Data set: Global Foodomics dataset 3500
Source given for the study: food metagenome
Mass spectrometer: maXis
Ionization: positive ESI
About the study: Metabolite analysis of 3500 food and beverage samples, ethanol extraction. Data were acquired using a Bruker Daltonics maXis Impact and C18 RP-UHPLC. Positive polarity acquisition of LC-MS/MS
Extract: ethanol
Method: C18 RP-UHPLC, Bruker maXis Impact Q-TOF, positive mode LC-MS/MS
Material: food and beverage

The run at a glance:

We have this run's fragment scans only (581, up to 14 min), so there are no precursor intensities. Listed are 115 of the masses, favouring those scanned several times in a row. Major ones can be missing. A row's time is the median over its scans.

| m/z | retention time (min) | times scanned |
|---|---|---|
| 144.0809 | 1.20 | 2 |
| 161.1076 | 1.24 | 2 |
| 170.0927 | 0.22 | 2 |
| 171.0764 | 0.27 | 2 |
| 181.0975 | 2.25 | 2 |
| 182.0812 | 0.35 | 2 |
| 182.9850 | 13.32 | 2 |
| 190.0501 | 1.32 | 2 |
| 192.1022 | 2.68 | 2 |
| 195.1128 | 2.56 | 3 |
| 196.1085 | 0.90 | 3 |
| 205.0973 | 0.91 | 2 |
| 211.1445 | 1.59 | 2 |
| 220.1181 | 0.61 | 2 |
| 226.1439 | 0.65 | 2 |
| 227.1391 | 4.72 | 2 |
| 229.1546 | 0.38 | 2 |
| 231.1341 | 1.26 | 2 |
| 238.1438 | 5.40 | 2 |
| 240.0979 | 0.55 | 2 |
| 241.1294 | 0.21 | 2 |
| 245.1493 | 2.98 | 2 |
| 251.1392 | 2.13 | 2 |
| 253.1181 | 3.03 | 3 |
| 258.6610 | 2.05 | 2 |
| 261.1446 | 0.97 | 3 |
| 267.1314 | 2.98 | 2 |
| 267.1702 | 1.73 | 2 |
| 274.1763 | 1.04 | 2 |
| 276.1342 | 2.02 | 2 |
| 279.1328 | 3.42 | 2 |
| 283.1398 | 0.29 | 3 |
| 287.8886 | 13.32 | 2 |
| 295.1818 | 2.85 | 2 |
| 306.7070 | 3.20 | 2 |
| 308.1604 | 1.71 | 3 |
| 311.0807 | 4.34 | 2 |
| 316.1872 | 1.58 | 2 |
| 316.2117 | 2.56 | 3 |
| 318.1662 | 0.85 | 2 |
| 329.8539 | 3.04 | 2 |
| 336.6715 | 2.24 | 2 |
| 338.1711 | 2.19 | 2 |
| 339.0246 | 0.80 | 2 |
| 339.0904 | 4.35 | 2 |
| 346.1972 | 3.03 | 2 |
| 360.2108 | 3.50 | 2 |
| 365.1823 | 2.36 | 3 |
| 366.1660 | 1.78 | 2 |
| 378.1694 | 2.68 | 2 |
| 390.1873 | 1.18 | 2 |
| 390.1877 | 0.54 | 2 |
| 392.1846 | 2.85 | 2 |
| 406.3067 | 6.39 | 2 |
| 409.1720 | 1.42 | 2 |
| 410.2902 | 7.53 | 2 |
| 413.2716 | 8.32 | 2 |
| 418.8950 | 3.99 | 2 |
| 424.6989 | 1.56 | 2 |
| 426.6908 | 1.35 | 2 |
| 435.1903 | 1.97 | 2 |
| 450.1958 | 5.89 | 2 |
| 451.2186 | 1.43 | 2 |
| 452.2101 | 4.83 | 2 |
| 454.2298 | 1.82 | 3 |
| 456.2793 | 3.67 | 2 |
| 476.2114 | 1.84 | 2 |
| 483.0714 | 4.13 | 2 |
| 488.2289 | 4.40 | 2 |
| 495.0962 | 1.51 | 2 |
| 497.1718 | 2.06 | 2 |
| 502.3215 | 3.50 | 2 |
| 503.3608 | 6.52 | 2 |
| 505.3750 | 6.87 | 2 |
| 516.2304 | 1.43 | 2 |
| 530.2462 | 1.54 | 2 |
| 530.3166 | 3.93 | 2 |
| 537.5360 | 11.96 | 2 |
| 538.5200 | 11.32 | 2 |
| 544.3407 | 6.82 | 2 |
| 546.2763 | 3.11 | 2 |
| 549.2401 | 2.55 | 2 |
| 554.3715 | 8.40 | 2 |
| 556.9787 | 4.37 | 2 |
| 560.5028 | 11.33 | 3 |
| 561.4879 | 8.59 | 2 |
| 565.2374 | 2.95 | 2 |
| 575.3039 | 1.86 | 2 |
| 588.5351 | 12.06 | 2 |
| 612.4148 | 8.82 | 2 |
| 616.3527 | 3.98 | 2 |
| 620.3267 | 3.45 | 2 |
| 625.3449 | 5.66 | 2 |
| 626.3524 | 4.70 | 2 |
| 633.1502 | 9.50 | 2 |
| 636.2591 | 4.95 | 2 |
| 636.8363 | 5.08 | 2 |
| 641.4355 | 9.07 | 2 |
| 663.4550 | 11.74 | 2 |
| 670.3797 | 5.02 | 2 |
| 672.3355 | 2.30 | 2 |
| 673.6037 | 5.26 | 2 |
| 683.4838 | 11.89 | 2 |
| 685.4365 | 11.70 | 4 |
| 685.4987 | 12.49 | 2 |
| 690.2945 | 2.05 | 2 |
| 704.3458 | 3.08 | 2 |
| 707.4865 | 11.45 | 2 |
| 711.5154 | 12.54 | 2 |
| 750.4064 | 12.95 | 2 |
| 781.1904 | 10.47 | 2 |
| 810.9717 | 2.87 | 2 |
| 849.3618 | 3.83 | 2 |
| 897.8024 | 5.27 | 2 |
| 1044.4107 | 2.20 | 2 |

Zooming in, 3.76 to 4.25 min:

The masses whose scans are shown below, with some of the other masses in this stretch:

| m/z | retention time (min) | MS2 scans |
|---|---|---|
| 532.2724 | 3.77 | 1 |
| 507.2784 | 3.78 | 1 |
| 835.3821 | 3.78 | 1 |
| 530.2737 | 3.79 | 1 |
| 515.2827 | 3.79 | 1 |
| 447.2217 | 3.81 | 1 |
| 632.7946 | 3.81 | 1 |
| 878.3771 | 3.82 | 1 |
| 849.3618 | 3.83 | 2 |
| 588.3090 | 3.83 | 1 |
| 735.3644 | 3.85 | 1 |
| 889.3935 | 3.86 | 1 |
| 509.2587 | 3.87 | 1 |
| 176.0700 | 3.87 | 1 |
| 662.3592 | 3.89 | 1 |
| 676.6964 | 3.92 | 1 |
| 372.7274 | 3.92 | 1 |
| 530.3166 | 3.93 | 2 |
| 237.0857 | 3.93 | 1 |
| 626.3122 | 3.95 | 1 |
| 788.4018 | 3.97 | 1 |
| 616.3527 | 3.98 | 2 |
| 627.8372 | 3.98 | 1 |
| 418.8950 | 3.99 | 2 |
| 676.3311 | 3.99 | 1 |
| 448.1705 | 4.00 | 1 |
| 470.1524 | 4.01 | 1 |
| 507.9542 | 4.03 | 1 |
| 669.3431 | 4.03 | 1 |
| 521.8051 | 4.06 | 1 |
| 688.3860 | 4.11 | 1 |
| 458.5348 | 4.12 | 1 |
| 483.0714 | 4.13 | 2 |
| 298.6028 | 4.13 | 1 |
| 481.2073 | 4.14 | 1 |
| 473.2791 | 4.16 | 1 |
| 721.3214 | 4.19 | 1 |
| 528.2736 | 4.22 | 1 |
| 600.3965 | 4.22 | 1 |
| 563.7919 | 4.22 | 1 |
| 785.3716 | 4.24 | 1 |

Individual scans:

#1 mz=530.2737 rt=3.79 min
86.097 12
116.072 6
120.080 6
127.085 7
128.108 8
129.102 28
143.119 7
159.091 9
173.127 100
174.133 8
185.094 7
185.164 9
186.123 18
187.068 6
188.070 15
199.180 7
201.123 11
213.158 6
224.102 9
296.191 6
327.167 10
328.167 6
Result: By mass alone: 143.119 C7H15N2O+, 86.097 C5H12N+. No formula scored well. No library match.

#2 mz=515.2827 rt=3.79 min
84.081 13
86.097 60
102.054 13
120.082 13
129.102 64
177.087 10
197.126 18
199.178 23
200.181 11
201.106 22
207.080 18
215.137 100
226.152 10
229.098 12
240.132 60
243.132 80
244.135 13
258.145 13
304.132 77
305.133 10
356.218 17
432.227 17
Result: By mass alone: 86.097 C5H12N+, 84.081 C5H10N+. No formula scored well. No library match.

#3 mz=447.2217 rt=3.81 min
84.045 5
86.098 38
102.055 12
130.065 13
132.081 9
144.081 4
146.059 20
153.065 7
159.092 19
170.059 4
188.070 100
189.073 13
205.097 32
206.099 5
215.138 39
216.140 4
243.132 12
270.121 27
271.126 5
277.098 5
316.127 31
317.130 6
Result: C22H31N4O6+; most likely C22H30N4O6 as [M+H]+. No structure assigned. Estimated probability 1.00. Class: Polypeptides.
Peak assignments:
84.045 C4H6NO+
86.098 C5H12N+
102.055 C4H8NO2+
130.065 C9H8N+
132.081 C9H10N+
146.059 C9H8NO+
159.092 C10H11N2+
188.070 C9H8N4O+•
270.121 C12H18N2O5+•
Ranked candidates for C22H30N4O6 [M+H]+:
CC(C)CC(N)C(=O)NC(CCC(=O)O)C(=O)NC(Cc1c[nH]c2ccccc12)C(=O)O (46%)
Neogen, CCC(C)C(N)C(=O)NC(CCC(=O)O)C(=O)NC(Cc1c[nH]c2ccccc12)C(=O)O (15%)
something else (39%)

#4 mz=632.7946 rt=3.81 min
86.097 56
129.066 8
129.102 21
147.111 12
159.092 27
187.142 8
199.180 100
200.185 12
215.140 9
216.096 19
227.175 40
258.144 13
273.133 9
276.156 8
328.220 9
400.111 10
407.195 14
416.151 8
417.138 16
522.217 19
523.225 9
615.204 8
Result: By mass alone: 159.092 C10H11N2+, 129.066 C5H9N2O2+, 86.097 C5H12N+. No formula scored well. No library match.

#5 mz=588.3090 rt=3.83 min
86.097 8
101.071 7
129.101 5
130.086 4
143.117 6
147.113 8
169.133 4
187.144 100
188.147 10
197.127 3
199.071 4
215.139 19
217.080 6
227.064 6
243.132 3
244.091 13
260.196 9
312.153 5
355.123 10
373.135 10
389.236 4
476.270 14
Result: By mass alone: 147.113 C6H15N2O2+, 101.071 C4H9N2O+, 86.097 C5H12N+. No formula scored well. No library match.

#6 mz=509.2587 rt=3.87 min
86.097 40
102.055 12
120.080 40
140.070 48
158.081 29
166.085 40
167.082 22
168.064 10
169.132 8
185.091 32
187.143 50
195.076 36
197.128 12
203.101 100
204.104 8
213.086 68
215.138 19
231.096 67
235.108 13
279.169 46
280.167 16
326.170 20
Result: By mass alone: 167.082 C8H11N2O2+, 158.081 C7H12NO3+, 120.080 C8H10N+, 102.055 C4H8NO2+, 86.097 C5H12N+. No formula scored well. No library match.

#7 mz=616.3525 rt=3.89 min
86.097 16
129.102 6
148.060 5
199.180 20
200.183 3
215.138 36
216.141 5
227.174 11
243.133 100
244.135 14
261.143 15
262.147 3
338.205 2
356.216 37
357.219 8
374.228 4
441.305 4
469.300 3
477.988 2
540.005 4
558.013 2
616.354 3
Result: Ion formula probably C28H50N5O10+. Estimated probability 0.69.
Peak assignments:
86.097 C5H12N+
148.060 C5H10NO4+
243.133 C9H17N5O3+•
616.354 C28H50N5O10+ (precursor)

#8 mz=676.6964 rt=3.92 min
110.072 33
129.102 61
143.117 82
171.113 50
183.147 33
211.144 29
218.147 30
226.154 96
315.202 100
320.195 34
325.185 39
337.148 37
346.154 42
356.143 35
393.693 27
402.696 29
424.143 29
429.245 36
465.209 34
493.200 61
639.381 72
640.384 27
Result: By mass alone: 171.113 C8H15N2O2+, 110.072 C5H8N3+. No formula scored well. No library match.

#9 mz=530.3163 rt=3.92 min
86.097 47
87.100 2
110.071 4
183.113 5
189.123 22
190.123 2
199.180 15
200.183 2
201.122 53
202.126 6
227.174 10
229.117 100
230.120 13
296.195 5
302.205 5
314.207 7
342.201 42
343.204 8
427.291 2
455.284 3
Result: C24H44N5O8+; most likely C24H43N5O8 as [M+H]+. No structure assigned. Estimated probability 0.94. Class: Polypeptides.
Peak assignments:
86.097 C5H12N+
183.113 C9H15N2O2+
229.117 C8H15N5O3+•

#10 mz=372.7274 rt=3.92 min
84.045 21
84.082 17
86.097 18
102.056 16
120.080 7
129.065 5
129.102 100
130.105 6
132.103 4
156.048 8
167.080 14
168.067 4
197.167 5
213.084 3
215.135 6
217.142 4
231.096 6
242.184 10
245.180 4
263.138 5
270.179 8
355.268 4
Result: By mass alone: 102.056 C4H8NO2+, 86.097 C5H12N+, 84.045 C4H6NO+. No formula scored well. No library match.

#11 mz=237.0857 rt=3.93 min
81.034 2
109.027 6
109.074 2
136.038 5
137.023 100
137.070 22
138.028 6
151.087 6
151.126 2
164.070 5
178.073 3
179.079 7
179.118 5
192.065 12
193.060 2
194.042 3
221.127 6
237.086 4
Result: Precursor loses CH3NO to 192.065. By mass alone: 151.087 C8H11N2O+. No formula scored well. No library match.

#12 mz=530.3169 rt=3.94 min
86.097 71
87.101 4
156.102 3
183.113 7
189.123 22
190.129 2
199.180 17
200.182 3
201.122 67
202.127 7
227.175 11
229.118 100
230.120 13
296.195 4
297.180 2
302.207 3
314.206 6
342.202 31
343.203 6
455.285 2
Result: C24H44N5O8+; most likely C24H43N5O8 as [M+H]+. No structure assigned. Estimated probability 0.94. Class: Polypeptides.
Peak assignments:
86.097 C5H12N+
183.113 C9H15N2O2+
189.123 C8H17N2O3+
227.175 C12H23N2O2+

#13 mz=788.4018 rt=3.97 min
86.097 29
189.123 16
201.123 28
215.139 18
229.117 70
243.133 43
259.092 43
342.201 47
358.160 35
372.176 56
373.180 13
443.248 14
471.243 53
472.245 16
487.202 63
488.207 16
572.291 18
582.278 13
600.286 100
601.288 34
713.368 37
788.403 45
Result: C34H58N7O14+; most likely C34H57N7O14 as [M+H]+. No structure assigned. Estimated probability 0.80.
Peak assignments:
86.097 C5H12N+
215.139 C10H19N2O3+
229.117 C8H15N5O3+•
243.133 C9H17N5O3+•
259.092 C8H13N5O5+•
358.160 C27H20N+
443.248 C15H35N6O9+
600.286 C21H42N7O13+
788.403 C34H58N7O14+ (precursor)

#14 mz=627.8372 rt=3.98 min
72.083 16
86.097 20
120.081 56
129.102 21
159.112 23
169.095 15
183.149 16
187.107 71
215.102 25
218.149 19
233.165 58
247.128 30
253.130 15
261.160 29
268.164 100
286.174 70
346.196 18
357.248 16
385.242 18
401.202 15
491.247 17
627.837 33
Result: By mass alone: 120.081 C8H10N+, 86.097 C5H12N+. No formula scored well. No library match.

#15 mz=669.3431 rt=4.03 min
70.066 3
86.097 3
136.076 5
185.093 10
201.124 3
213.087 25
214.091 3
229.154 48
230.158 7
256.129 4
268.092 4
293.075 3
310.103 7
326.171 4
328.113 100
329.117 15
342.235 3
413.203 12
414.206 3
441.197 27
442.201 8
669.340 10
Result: C30H49N6O11+; most likely C30H48N6O11 as [M+H]+. No structure assigned. Estimated probability 0.94.
Peak assignments:
136.076 C8H10NO+
185.093 C8H13N2O3+
213.087 C9H13N2O4+
669.340 C30H49N6O11+ (precursor)

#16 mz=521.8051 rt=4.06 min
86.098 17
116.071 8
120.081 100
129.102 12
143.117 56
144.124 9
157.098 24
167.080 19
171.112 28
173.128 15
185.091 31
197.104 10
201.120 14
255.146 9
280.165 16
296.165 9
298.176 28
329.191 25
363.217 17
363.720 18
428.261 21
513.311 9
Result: By mass alone: 120.081 C8H10N+, 116.071 C5H10NO2+. No formula scored well. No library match.

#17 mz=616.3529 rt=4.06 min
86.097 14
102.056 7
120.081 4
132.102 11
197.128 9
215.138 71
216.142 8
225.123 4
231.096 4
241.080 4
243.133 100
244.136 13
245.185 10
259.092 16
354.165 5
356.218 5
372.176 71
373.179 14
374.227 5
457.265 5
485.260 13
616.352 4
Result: C28H50N5O10+; most likely C28H49N5O10 as [M+H]+. No structure assigned. Estimated probability 0.92.
Peak assignments:
86.097 C5H12N+
102.056 C4H8NO2+
132.102 C6H14NO2+
243.133 C9H17N5O3+•
259.092 C10H15N2O6+
354.165 C16H24N3O6+
356.218 C17H30N3O5+
372.176 C16H26N3O7+
374.227 C12H32N5O8+
457.265 C21H37N4O7+
485.260 C22H37N4O8+
616.352 C28H50N5O10+ (precursor)

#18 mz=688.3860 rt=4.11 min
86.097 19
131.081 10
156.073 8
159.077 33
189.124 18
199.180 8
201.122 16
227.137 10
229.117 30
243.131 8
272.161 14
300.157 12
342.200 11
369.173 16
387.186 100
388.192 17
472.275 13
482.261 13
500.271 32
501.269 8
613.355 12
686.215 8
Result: Precursor loses C2H5NO2 to 613.355. By mass alone: 159.077 C6H11N2O3+, 86.097 C5H12N+. No formula scored well. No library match.

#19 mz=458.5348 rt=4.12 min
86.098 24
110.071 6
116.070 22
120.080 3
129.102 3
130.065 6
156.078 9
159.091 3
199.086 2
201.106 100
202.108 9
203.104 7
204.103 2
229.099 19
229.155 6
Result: By mass alone: 130.065 C9H8N+, 110.071 C5H8N3+. No formula scored well. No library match.

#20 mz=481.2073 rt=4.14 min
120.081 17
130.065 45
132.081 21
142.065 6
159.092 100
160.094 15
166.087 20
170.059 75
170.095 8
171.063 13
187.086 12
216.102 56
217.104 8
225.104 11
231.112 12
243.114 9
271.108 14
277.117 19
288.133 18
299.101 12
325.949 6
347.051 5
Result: [M+H]+ of C25H28N4O6; probably NC(Cc1c[nH]c2ccccc12)C(=O)NC(CCC(=O)O)C(=O)NC(Cc1ccccc1)C(=O)O or a near isomer. Estimated probability 0.75.
Peak assignments:
120.081 C8H10N+
130.065 C9H8N+
132.081 C9H10N+
142.065 C10H8N+
159.092 C10H11N2+
166.087 C9H12NO2+
170.059 C9H6N4+•
216.102 C13H14NO2+
271.108 C15H15N2O3+
288.133 C12H20N2O6+•

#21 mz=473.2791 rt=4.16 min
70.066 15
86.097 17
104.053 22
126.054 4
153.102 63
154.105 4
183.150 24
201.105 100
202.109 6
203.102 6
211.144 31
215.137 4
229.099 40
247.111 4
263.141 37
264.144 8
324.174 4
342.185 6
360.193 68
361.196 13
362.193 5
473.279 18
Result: C22H41N4O5S+; most likely C22H40N4O5S as [M+H]+. No structure assigned. Estimated probability 0.99.
Peak assignments:
70.066 C4H8N+
86.097 C5H12N+
104.053 C4H10NS+
153.102 C8H13N2O+
183.150 C10H19N2O+
201.105 C9H17N2OS+
203.102 C8H15N2O4+
324.174 C16H26N3O2S+
342.185 C16H28N3O3S+
473.279 C22H41N4O5S+ (precursor)
Ranked candidates for C22H40N4O5S [M+H]+:
CCC(C)C(N)C(=O)N1CCCC1C(=O)NC(CCSC)C(=O)NC(CC(C)C)C(=O)O (in silico) (4%)
CCC(C)C(N)C(=O)N1CCCC1C(=O)NC(CCSC)C(=O)NC(C(=O)O)C(C)CC (in silico) (4%)
CCC(C)C(NC(=O)C(CCSC)NC(=O)C1CCCN1C(=O)C(N)CC(C)C)C(=O)O (in silico) (3%)
something else (89%)

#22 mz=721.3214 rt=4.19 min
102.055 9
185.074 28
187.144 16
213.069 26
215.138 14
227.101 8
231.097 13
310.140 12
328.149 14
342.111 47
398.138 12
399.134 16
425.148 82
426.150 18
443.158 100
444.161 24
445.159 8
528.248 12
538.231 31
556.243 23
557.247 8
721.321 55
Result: By mass alone: 102.055 C4H8NO2+. No formula scored well. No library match.

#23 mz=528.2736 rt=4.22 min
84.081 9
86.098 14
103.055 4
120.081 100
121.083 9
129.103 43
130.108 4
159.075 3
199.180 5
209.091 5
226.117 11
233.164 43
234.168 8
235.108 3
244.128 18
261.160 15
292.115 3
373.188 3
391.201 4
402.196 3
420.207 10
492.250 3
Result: By mass alone: 120.081 C8H10N+, 84.081 C5H10N+. No formula scored well. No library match.

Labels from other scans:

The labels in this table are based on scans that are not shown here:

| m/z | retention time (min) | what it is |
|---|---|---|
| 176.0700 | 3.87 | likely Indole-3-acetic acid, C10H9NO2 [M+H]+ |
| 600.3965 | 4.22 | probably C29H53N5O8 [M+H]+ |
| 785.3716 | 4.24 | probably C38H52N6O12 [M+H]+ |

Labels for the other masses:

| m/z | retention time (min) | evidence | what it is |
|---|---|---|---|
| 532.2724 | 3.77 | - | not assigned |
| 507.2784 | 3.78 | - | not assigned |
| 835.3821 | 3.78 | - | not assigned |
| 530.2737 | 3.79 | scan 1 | not assigned |
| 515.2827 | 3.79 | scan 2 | not assigned |
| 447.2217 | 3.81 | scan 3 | probably C22H30N4O6 [M+H]+ |
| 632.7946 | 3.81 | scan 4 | not assigned |
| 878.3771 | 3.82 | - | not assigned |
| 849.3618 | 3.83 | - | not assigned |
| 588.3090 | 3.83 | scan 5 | not assigned |
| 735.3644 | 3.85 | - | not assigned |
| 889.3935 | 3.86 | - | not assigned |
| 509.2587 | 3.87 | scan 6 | not assigned |
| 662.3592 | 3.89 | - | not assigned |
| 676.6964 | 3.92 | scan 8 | not assigned |
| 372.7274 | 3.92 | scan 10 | not assigned |
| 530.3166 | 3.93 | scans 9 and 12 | probably C24H43N5O8 [M+H]+ |
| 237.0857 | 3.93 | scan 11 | not assigned |
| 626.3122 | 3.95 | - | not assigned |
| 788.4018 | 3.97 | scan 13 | probably C34H57N7O14 [M+H]+ |
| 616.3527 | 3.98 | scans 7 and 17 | probably C28H49N5O10 [M+H]+ |
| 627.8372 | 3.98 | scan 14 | not assigned |
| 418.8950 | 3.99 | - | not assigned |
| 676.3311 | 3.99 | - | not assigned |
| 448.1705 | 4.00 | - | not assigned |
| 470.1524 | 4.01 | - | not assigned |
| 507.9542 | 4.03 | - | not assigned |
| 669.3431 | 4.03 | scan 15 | probably C30H48N6O11 [M+H]+ |
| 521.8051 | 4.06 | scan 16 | not assigned |
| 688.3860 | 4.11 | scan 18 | not assigned |
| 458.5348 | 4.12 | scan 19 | not assigned |
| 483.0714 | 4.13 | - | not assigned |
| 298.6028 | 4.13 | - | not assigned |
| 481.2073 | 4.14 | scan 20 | likely NC(Cc1c[nH]c2ccccc12)C(=O)NC(CCC(=O)O)C(=O)NC(Cc1ccccc1)C(=O)O or an isomer, C25H28N4O6 [M+H]+ |
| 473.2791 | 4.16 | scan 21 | probably C22H40N4O5S [M+H]+ |
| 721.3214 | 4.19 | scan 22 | not assigned |
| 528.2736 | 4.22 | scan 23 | not assigned |
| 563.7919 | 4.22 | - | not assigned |